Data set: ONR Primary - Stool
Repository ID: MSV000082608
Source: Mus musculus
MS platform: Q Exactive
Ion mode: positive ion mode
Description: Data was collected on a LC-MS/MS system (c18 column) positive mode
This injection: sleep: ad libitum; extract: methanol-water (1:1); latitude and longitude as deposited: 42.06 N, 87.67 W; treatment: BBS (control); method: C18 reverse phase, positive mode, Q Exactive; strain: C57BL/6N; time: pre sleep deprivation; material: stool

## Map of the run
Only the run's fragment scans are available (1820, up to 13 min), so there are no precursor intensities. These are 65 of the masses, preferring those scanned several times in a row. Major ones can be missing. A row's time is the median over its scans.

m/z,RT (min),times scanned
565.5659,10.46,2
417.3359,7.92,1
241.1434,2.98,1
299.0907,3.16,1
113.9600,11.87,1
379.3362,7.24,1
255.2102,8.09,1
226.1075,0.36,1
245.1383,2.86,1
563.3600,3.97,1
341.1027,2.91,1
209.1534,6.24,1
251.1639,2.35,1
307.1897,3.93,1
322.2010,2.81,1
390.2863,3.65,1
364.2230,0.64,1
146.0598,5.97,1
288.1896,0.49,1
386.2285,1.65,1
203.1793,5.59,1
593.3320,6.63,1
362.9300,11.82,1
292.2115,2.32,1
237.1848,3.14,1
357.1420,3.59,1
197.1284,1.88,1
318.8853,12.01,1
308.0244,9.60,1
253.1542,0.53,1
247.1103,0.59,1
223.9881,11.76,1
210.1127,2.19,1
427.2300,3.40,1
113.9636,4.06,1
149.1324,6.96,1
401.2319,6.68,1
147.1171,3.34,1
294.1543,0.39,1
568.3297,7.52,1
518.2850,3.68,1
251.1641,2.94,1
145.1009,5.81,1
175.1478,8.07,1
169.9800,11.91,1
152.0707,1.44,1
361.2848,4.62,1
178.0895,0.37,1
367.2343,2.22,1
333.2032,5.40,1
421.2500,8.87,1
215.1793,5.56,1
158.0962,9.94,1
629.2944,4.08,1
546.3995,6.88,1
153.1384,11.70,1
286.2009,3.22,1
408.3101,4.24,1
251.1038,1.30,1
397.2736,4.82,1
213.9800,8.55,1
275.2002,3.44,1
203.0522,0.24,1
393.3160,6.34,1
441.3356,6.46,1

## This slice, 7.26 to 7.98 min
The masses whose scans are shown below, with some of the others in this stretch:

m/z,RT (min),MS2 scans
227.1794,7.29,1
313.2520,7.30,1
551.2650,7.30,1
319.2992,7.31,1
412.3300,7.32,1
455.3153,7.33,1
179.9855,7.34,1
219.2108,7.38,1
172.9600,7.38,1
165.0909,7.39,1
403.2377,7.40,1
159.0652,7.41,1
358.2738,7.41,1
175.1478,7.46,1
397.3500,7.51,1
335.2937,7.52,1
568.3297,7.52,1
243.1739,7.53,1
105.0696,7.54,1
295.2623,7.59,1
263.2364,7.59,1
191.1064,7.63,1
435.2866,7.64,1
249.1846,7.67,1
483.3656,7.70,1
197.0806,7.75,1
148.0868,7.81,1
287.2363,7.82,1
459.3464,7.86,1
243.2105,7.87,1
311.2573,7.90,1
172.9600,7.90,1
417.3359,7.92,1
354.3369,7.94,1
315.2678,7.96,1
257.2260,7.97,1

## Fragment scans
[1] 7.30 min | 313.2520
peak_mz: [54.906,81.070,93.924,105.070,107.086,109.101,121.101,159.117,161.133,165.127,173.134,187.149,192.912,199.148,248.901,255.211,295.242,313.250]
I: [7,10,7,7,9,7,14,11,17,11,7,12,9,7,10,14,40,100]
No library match. No confident formula. Precursor loses H2O to 295.242. Low-mass fragments fit 165.127 C11H17O+, 159.117 C12H15+, 121.101 C9H13+, 109.101 C8H13+, 107.086 C8H11+, 105.070 C8H9+, 81.070 C6H9+.

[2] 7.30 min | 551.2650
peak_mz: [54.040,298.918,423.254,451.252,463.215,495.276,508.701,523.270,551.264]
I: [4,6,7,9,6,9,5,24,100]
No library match. Formula candidates: C27H44NaO8S+, score 0.16. Precursor loses CO to 523.270.

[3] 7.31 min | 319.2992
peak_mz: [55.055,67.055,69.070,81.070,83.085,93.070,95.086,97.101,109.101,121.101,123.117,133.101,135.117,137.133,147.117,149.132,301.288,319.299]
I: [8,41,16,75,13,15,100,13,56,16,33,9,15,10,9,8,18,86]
Composition C22H39O+; not identified further. Estimated probability 1.00. Class: Fatty Acyls.
Annotated peaks:
  55.055 C4H7+
  67.055 C5H7+
  69.070 C5H9+
  81.070 C6H9+
  83.085 C6H11+
  93.070 C7H9+
  95.086 C7H11+
  97.101 C7H13+
  109.101 C8H13+
  121.101 C9H13+ (C13H26O lost)
  123.117 C9H15+ (C13H24O lost)
  133.101 C10H13+ (C12H26O lost)
  135.117 C10H15+ (C12H24O lost)
  137.133 C10H17+ (C12H22O lost)
  147.117 C11H15+ (C11H24O lost)
  149.132 C11H17+ (C11H22O lost)
  301.288 C22H37+ (H2O lost)
  319.299 C22H39O+ (precursor)

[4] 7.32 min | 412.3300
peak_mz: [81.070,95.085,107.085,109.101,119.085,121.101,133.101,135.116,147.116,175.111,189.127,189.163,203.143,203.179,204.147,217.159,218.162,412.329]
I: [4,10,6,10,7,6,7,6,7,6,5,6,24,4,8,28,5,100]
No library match. No confident formula. Low-mass fragments fit 147.116 C11H15+, 135.116 C10H15+, 133.101 C10H13+, 121.101 C9H13+, 119.085 C9H11+, 109.101 C8H13+, 107.085 C8H11+, 95.085 C7H11+, 81.070 C6H9+.

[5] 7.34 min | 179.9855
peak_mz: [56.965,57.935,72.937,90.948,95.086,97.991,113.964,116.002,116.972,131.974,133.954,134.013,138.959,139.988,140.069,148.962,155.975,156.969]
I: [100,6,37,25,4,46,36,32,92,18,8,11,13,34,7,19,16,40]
Reads as inorganic or metal-containing ion. Estimated probability 0.80.

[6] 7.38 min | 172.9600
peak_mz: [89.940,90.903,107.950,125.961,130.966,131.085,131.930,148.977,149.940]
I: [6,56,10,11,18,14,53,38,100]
Reads as inorganic or metal-containing ion. Estimated probability 0.80.

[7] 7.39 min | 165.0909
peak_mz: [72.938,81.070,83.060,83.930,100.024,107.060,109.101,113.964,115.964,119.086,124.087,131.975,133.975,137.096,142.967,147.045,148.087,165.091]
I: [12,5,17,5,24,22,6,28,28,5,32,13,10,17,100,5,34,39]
Composition C10H13O2+; not identified further. Much of the strong signal is not assigned to this ion.

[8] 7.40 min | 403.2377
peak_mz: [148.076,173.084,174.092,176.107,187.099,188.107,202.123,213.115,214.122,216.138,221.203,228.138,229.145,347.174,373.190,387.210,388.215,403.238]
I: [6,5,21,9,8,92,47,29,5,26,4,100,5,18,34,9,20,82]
Tentative composition C26H31N2O2+. Estimated probability 0.88.
Annotated peaks:
  148.076 C9H10NO+
  174.092 C11H12NO+
  176.107 C11H14NO+
  188.107 C12H14NO+
  202.123 C13H16NO+
  213.115 C14H15NO+•
  214.122 C14H16NO+ (C12H15NO lost)
  216.138 C14H18NO+ (C12H13NO lost)
  228.138 C15H18NO+ (C11H13NO lost)
  347.174 C22H23N2O2+ (C4H8 lost)
  373.190 C24H25N2O2+ (C2H6 lost)
  388.215 C25H28N2O2+•
  403.238 C26H31N2O2+ (precursor)

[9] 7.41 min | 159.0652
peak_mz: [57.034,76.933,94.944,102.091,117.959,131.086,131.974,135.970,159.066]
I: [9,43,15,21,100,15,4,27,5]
Reads as inorganic or metal-containing ion. This scan alone may not settle the call. Estimated probability 0.78.

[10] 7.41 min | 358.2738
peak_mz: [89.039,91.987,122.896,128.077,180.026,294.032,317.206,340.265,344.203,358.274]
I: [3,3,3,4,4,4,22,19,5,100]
Tentative composition C23H36NO2+. This scan alone may not settle the call.

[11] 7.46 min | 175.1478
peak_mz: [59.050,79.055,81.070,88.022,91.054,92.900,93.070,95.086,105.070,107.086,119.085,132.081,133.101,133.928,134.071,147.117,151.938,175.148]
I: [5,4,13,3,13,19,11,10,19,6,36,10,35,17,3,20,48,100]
Composition C13H19+; not identified further. Estimated probability 1.00.
Annotated peaks:
  79.055 C6H7+ (C7H12 lost)
  81.070 C6H9+ (C7H10 lost)
  91.054 C7H7+ (C6H12 lost)
  93.070 C7H9+ (C6H10 lost)
  95.086 C7H11+ (C6H8 lost)
  105.070 C8H9+ (C5H10 lost)
  107.086 C8H11+ (C5H8 lost)
  119.085 C9H11+ (C4H8 lost)
  133.101 C10H13+ (C3H6 lost)
  147.117 C11H15+ (C2H4 lost)
  175.148 C13H19+ (precursor)

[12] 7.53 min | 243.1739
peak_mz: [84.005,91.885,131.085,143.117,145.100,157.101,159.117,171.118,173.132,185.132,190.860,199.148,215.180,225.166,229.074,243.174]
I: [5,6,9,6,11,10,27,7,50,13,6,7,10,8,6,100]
Composition C17H23O+; not identified further. Estimated probability 0.99.
Annotated peaks:
  131.085 C10H11+ (C7H12O lost)
  145.100 C11H13+ (C6H10O lost)
  157.101 C12H13+ (C5H10O lost)
  159.117 C12H15+ (C5H8O lost)
  173.132 C13H17+ (C4H6O lost)
  185.132 C14H17+ (C3H6O lost)
  199.148 C15H19+ (C2H4O lost)
  215.180 C16H23+ (CO lost)
  243.174 C17H23O+ (precursor)

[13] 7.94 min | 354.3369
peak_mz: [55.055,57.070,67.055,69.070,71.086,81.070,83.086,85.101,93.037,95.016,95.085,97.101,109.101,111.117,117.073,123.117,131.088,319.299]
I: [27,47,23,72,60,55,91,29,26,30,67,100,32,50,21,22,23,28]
Composition C22H44NO2+; not identified further. Estimated probability 1.00.
Annotated peaks:
  55.055 C4H7+
  57.070 C4H9+
  67.055 C5H7+
  69.070 C5H9+
  71.086 C5H11+
  81.070 C6H9+
  83.086 C6H11+
  85.101 C6H13+
  95.085 C7H11+
  97.101 C7H13+
  109.101 C8H13+
  111.117 C8H15+
  123.117 C9H15+
  319.299 C22H39O+ (H2O + NH3 lost)

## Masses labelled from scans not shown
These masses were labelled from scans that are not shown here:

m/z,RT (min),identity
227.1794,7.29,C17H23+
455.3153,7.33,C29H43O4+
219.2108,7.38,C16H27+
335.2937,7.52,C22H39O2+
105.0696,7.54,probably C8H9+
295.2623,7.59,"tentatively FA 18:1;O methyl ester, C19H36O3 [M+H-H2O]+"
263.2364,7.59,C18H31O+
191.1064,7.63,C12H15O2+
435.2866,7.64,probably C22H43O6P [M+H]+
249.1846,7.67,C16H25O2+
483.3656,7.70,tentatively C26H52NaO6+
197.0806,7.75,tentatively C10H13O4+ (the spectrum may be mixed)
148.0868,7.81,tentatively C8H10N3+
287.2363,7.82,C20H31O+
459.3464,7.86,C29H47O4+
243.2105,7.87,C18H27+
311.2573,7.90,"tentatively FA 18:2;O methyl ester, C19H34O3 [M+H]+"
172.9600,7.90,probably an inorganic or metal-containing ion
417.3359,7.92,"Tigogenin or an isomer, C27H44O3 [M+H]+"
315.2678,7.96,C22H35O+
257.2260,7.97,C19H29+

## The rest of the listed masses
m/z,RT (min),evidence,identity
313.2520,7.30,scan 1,unassigned
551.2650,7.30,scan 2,unassigned
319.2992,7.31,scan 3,C22H39O+
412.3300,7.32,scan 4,unassigned
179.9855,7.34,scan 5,probably an inorganic or metal-containing ion
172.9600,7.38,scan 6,probably an inorganic or metal-containing ion
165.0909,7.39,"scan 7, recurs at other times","probably C10H13O2+ (the spectrum may be mixed) (perhaps background, or a peak's tail)"
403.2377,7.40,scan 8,tentatively C26H31N2O2+
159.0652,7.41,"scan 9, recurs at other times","probably an inorganic or metal-containing ion (perhaps background, or a peak's tail)"
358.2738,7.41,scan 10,tentatively C23H36NO2+
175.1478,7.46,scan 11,C13H19+
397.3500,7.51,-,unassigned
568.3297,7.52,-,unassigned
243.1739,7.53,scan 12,C17H23O+
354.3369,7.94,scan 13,C22H44NO2+